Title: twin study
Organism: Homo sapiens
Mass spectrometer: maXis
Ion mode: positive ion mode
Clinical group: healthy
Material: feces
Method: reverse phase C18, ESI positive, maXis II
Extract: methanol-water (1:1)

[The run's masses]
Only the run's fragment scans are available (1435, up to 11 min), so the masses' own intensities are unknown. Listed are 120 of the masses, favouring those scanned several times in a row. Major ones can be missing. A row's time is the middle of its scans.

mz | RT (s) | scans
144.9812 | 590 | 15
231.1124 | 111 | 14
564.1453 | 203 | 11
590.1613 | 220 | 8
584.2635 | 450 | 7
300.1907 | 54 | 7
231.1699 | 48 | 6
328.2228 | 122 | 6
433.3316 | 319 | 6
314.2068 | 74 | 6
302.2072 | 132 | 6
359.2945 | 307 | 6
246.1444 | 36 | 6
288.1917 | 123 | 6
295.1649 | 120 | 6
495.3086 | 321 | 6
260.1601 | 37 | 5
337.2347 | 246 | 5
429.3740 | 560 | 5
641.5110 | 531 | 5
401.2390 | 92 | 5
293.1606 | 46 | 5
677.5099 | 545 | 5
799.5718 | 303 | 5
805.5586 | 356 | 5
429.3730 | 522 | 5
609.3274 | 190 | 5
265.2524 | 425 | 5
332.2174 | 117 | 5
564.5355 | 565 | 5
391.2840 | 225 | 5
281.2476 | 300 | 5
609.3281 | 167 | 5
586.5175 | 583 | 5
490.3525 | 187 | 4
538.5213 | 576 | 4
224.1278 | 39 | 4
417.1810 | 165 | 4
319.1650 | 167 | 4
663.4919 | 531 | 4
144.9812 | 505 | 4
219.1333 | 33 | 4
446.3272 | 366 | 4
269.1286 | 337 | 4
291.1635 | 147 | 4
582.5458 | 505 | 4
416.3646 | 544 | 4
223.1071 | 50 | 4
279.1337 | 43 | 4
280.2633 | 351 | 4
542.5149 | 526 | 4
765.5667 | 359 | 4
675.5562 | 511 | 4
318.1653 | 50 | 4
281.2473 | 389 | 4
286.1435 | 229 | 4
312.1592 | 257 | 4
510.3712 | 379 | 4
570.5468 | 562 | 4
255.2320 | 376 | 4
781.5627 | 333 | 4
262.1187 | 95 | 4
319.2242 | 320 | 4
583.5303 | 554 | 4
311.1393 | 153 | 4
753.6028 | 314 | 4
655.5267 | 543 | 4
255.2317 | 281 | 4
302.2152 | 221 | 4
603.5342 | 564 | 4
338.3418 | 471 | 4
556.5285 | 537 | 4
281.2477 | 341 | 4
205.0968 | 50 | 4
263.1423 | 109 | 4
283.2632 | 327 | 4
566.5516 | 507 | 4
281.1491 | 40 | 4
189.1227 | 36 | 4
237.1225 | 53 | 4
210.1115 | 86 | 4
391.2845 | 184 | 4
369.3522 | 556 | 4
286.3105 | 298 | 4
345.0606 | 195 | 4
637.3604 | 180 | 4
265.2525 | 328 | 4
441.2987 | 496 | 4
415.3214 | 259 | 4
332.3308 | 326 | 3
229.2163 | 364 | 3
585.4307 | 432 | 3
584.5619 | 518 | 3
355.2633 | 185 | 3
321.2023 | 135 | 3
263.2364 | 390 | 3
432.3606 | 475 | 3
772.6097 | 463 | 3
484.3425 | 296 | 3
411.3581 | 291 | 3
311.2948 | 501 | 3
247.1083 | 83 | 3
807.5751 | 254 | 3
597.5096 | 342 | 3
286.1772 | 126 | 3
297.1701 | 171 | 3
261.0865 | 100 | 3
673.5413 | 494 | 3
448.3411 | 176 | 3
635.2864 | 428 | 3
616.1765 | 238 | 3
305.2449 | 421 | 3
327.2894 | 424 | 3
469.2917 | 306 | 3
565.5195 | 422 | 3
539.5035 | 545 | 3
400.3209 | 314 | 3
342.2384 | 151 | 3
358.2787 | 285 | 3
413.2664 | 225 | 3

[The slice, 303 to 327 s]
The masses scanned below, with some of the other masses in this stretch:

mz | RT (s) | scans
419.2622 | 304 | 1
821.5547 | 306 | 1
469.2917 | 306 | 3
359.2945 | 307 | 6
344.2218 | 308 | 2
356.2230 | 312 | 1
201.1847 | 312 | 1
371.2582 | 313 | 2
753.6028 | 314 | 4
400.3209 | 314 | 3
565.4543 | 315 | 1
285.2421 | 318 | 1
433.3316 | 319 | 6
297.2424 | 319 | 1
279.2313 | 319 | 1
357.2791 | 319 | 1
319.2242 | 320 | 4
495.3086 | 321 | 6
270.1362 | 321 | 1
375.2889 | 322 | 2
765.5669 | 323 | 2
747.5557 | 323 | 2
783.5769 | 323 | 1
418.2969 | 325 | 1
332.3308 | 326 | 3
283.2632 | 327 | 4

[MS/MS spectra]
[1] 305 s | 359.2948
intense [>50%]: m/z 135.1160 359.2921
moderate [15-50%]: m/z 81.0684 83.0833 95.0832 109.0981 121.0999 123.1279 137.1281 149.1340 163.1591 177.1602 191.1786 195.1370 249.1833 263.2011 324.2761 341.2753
Ion formula C24H39O2+; adduct and structure open.

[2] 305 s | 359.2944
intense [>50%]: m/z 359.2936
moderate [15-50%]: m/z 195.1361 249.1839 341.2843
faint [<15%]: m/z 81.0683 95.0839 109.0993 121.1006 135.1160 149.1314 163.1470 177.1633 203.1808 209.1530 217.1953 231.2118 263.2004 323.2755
Assigned ions: 263.2004 C17H27O2+, 249.1839 C16H25O2+, 177.1633 C13H21+, 163.1470 C12H19+, 149.1314 C11H17+, 135.1160 C10H15+. Tentatively Lithocholic acid, CC(CCC(=O)O)C1CCC2C3CCC4CC(O)CCC4(C)C3CCC12C (C24H40O3, [M+H-H2O]+).

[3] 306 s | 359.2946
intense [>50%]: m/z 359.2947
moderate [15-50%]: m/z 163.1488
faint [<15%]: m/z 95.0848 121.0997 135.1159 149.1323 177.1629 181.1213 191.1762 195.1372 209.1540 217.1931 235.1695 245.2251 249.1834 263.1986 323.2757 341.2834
Fragment formulas: 341.2834 C24H37O+, 195.1372 C12H19O2+, 149.1323 C11H17+. Tentatively Lithocholic acid, CC(CCC(=O)O)C1CCC2C3CCC4CC(O)CCC4(C)C3CCC12C (C24H40O3, [M+H-H2O]+). Confidence 0.52. Likely class: Steroids and steroid derivatives.
Possible structures for C24H40O3 [M+H-H2O]+ (probability):
  Lithocholic acid, CC(CCC(=O)O)C1CCC2C3CCC4CC(O)CCC4(C)C3CCC12C, p=0.52
  CC(CCC(=O)O)C1CCC2C3CCC4(O)CCCCC4(C)C3CCC12C, p=0.04
  CC(CCC(=O)O)C1CCC2C3CCC4CCCC(O)C4(C)C3CCC12C, p=0.04
  other, p=0.40

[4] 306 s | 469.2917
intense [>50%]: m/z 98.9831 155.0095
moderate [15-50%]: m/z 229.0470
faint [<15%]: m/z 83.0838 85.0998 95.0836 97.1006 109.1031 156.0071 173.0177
Assigned product ions: 229.0470 C6H14O7P+, 155.0095 C3H8O5P+, 98.9831 H4O4P+. Probably LPG O-16:1, C22H45O8P, as [M+H]+. Confidence 0.89.

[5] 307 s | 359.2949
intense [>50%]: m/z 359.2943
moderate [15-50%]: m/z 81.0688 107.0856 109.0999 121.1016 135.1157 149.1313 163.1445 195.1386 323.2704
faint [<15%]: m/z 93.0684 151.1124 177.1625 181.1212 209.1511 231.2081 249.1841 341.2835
Ion C24H39O2+, likely [M+H]+ of C24H38O2; structure open. Confidence 0.76. Likely class: Steroids and steroid derivatives. A better scan would help confirm this.
Possible structures for C24H38O2 [M+H]+ (probability):
  CC(CCC(=O)O)C1CCC2C3C=CC4CCCCC4(C)C3CCC12C, p=0.17
  CC1CCC2(C)C(=CCC3C2CCC2(C)C(C(C)CC(=O)O)CCC32)C1, p=0.03
  other, p=0.80

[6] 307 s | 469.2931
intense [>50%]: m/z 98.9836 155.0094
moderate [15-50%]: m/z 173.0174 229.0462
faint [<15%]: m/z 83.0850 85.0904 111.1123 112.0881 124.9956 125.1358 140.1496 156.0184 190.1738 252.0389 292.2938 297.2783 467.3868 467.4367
Fragments: 229.0462 C6H14O7P+, 155.0094 C3H8O5P+, 98.9836 H4O4P+. Probably LPG O-16:1, C22H45O8P, as [M+H]+. Confidence 0.87.

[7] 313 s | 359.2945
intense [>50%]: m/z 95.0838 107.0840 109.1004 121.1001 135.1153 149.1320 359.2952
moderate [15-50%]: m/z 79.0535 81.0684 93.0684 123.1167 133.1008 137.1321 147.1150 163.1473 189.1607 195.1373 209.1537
Fragments: 149.1320 C11H17+, 109.1004 C8H13+. Tentatively Lithocholic acid, CC(CCC(=O)O)C1CCC2C3CCC4CC(O)CCC4(C)C3CCC12C (C24H40O3, [M+H-H2O]+). Confidence 0.59. Likely class: Steroids and steroid derivatives.
Possible structures for C24H40O3 [M+H-H2O]+ (probability):
  Lithocholic acid, CC(CCC(=O)O)C1CCC2C3CCC4CC(O)CCC4(C)C3CCC12C, p=0.59
  CC(CCC(=O)O)C1CCC2C3CCC4CCCC(O)C4(C)C3CCC12C, p=0.04
  7alpha-Hydroxy-5beta-cholan-24-oic Acid, CC(CCC(=O)O)C1CCC2C3C(O)CC4CCCCC4(C)C3CCC12C, p=0.03
  other, p=0.34

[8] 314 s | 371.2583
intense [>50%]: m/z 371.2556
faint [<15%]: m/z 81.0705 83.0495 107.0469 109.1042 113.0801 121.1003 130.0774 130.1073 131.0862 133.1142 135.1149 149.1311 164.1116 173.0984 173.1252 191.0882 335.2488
Assigned ions: 149.1311 C11H17+, 121.1003 C9H13+, 83.0495 C5H7O+, 81.0705 C6H9+. Tentative composition C24H35O3+.

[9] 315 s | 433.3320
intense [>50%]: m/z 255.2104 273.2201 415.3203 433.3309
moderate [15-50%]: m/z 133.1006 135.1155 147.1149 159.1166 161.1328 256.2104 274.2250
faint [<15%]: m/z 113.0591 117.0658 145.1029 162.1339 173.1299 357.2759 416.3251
Fragments: 415.3203 C27H43O3+, 273.2201 C19H29O+, 255.2104 C19H27+, 161.1328 C12H17+. Tentatively Barbourgenin, CC1C2C(CC3C4CCC5CC(O)CCC5(C)C4CCC32C)OC12CCC(CO)CO2 or a related isomer (C27H44O4, [M+H]+). Confidence 0.50.

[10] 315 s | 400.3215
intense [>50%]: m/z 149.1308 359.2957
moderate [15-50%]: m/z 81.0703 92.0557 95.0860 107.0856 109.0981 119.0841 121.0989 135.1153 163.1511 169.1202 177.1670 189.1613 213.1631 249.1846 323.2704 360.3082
Ion formula C26H42NO2+; adduct and structure open. A better scan would help confirm this. Some main peaks are unassigned, so the spectrum may be mixed.

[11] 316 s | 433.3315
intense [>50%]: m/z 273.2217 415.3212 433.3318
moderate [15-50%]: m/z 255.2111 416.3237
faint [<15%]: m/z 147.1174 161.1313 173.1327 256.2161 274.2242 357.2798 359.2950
Ion formula C27H45O4+; adduct and structure open. A better scan would help confirm this.

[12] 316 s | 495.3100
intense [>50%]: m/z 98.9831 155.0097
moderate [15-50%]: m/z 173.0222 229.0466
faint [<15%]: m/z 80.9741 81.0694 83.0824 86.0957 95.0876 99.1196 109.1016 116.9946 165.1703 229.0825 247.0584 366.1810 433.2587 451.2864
Assigned ions: 229.0466 C6H14O7P+, 155.0097 C3H8O5P+, 109.1016 C8H13+, 98.9831 H4O4P+, 81.0694 C6H9+. Ion C24H48O8P+, likely [M+H]+ of C24H47O8P; structure open. Confidence 0.95. Likely class: Glycerophospholipids.

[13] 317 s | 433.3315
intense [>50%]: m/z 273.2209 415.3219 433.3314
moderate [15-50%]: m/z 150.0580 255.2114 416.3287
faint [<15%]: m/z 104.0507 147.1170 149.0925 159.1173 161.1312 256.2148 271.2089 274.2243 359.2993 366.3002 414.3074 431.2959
Peaks explained: 273.2209 C19H29O+, 147.1170 C11H15+. Ion C27H45O4+, likely [M+H]+ of C27H44O4; structure open.

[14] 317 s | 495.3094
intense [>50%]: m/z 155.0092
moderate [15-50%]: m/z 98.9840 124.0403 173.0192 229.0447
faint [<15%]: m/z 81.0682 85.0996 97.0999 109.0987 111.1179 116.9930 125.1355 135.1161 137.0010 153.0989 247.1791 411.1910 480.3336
Fragments: 155.0092 C3H8O5P+, 135.1161 C10H15+, 98.9840 H4O4P+, 97.0999 C7H13+. Tentative composition C24H48O8P+. Confidence 0.61.

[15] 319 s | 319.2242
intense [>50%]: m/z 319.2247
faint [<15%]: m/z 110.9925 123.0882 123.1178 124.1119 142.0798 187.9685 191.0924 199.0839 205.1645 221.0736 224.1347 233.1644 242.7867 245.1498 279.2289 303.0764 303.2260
Ion formula C18H32NaO3+; adduct and structure open. Another ion of the same compound would help confirm this.

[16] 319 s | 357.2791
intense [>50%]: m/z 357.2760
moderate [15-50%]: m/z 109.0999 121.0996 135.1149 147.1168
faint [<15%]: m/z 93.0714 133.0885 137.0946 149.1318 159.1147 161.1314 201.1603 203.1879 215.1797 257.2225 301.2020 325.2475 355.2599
Assigned product ions: 149.1318 C11H17+, 147.1168 C11H15+, 109.0999 C8H13+. Ion formula C24H37O2+; adduct and structure open.

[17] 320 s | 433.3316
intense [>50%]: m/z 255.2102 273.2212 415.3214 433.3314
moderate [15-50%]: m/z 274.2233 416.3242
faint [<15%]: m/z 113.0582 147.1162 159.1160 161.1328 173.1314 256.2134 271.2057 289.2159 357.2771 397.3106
Assigned product ions: 273.2212 C19H29O+, 255.2102 C19H27+. Tentatively Barbourgenin, CC1C2C(CC3C4CCC5CC(O)CCC5(C)C4CCC32C)OC12CCC(CO)CO2 or a related isomer (C27H44O4, [M+H]+). Confidence 0.50.

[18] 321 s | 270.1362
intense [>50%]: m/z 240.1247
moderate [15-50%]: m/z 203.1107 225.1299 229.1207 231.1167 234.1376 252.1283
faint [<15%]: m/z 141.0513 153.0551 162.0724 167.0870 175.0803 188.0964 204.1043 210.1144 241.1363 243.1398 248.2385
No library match. No formula scored well. Mass differences fit CH2O to 240.1247, C2H4O2 to 210.1144.

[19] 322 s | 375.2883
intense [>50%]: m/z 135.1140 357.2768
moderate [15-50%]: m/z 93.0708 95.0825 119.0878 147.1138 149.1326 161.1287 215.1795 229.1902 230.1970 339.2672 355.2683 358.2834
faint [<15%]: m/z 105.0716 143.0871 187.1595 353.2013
Fragment formulas: 357.2768 C24H37O2+, 339.2672 C24H35O+. Ion formula C24H39O3+; adduct and structure open. Some main peaks are unassigned, so the spectrum may be mixed.

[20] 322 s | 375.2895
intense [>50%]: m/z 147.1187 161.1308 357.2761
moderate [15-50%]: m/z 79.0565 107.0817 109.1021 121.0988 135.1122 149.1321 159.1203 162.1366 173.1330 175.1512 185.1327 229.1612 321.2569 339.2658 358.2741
Assigned ions: 357.2761 C24H37O2+, 339.2658 C24H35O+, 321.2569 C24H33+, 149.1321 C11H17+. Ion formula C24H39O3+; adduct and structure open. Some main peaks are unassigned, so the spectrum may be mixed.

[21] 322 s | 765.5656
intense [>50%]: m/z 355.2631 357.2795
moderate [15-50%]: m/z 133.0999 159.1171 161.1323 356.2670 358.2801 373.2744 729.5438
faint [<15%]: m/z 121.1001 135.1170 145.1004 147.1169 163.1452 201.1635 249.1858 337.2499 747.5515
Tentative composition C48H77O7+. Confidence 0.80.

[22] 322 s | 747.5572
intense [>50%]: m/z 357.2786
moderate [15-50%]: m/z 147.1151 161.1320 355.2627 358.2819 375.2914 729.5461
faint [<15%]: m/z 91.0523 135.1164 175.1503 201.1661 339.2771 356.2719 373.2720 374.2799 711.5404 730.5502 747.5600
Peaks explained: 357.2786 C24H37O2+, 355.2627 C24H35O2+. Ion C48H75O6+, likely [M+H-2H2O]+ of C48H78O8; structure open. Confidence 0.75. Likely class: Steroids and steroid derivatives.

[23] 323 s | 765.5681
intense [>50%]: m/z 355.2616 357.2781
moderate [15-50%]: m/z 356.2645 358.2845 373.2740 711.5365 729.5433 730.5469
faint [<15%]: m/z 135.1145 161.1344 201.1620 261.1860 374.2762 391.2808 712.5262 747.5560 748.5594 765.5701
Comes out with scan 22, and together they fit one molecule, C48H78O8, as [M+H-2H2O]+ there and [M+H-H2O]+ here. So this ion is probably C48H77O7+.
Possible structures (probability):
  CC(CCC(=O)O)C1CCC2C3C(O)CC4CC(OC(=O)CCC(C)C5CCC6C7C(O)CC8CC(O)CCC8(C)C7CC(O)C56C)CCC4(C)C3CCC12C as [M+H-H2O]+, p=0.27
  CC(CCC(=O)O)C1CCC2C3C(O)CC4CC(O)(C56CC(O)CCC5(C)C5CCC7(C)C(C(C)CCC(=O)O)CCC7C5C(O)C6)CCC4(C)C3CCC12C as [M+H-H2O]+, p=0.04
  CC(CCC(=O)OC1CCC2(C)C(C1)CC(O)C1C2CC(O)C2(C)C(C(C)CCC(=O)O)CCC12)C1CCC2C3C(O)CC4CC(O)CCC4(C)C3CCC12C as [M+H-H2O]+, p=0.04
  CC(CCC(=O)OC1CCC2(C)C(C1)CC(O)C1C2CCC2(C)C(C(C)CCC(=O)O)CCC12)C1CCC2C3C(O)CC4CC(=O)CCC4(C)C3CCC12C as [M+H]+ (in silico), p=0.04
  other, p=0.61

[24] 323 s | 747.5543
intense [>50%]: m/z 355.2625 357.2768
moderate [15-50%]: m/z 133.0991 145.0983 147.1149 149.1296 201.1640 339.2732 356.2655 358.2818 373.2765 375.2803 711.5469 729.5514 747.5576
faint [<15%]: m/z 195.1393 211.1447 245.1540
Assigned product ions: 357.2768 C24H37O2+, 355.2625 C24H35O2+. Tentative composition C48H75O6+.

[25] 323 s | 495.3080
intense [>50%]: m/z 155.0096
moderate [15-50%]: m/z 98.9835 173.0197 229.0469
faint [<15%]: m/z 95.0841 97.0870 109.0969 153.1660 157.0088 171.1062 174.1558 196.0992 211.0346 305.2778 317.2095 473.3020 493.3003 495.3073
Tentatively the lipid LPG O-18:2 (C24H47O8P, [M+H]+). Confidence 0.58.

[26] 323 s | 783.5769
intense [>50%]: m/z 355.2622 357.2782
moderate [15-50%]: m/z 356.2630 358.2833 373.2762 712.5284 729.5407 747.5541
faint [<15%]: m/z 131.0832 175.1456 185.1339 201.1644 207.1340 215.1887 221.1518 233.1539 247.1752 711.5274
Elutes with scan 22, and together they fit one molecule, C48H78O8, as [M+H-2H2O]+ there and [M+H]+ here. So this ion is probably C48H79O8+.
Possible structures for C48H78O8 [M+H]+ (probability):
  CC(CCC(=O)O)C1CCC2C3C(O)CC4CC(OC(=O)CCC(C)C5CCC6C7C(O)CC8CC(O)CCC8(C)C7CC(O)C56C)CCC4(C)C3CCC12C, p=0.07
  CC(CCC(=O)OC1CCC2(C)C(C1)CC(O)C1C2CC(O)C2(C)C(C(C)CCC(=O)O)CCC12)C1CCC2C3CCC4CC(O)CCC4(C)C3CC(O)C12C, p=0.07
  CC(CCC(=O)OC1CCC2(C)C(C1)CC(O)C1C2CC(O)C2(C)C(C(C)CCC(=O)O)CCC12)C1CCC2C3C(O)CC4CC(O)CCC4(C)C3CCC12C, p=0.06
  other, p=0.80

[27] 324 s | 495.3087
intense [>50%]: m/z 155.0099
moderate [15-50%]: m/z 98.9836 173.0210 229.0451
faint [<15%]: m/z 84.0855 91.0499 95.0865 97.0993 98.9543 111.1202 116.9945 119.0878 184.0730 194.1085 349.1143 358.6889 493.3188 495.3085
Assigned product ions: 173.0210 C3H10O6P+, 155.0099 C3H8O5P+, 98.9836 H4O4P+. Tentative composition C24H48O8P+. Confidence 0.61.

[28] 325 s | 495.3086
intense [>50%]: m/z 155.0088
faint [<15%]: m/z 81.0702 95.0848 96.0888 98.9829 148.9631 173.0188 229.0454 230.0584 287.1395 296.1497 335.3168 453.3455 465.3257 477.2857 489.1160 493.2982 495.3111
Tentative composition C24H48O8P+. A better scan would help confirm this. Some main peaks are unassigned, so the spectrum may be mixed.

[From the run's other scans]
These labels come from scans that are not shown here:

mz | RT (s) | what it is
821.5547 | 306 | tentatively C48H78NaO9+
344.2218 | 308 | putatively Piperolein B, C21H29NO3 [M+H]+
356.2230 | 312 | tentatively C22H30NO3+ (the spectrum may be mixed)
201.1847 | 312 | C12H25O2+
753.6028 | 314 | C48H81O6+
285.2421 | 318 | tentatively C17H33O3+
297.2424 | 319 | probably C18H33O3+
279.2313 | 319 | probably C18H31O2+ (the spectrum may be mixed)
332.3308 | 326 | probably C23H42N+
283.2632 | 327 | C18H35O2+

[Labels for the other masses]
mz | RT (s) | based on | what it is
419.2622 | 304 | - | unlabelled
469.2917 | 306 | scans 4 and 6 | likely LPG O-16:1, C22H45O8P [M+H]+
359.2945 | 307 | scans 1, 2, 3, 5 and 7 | tentatively Lithocholic acid, C24H40O3 [M+H-H2O]+
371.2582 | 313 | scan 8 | tentatively C24H35O3+
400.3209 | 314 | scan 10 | probably C26H42NO2+ (the spectrum may be mixed)
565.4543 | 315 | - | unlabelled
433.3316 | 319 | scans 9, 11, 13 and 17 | tentatively Barbourgenin or an isomer, C27H44O4 [M+H]+
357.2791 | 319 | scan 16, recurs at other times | probably C24H37O2+ (perhaps background, or a peak's tail)
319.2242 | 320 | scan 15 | probably C18H32NaO3+
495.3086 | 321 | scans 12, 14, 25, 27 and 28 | tentatively LPG O-18:2, C24H47O8P [M+H]+
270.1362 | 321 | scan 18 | unlabelled
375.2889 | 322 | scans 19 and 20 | probably C24H39O3+ (the spectrum may be mixed)
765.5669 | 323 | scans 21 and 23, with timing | probably [M+H-H2O]+ of the molecule that gives 783.5769 (C48H78O8)
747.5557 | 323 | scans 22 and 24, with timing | probably [M+H-2H2O]+ of the molecule that gives 783.5769 (C48H78O8)
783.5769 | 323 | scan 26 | probably C48H78O8 [M+H]+
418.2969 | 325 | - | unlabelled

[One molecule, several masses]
- At 323 s, 3 masses probably come from one molecule, C48H78O8: 783.5769 [M+H]+, 765.5669 [M+H-H2O]+ and 747.5557 [M+H-2H2O]+.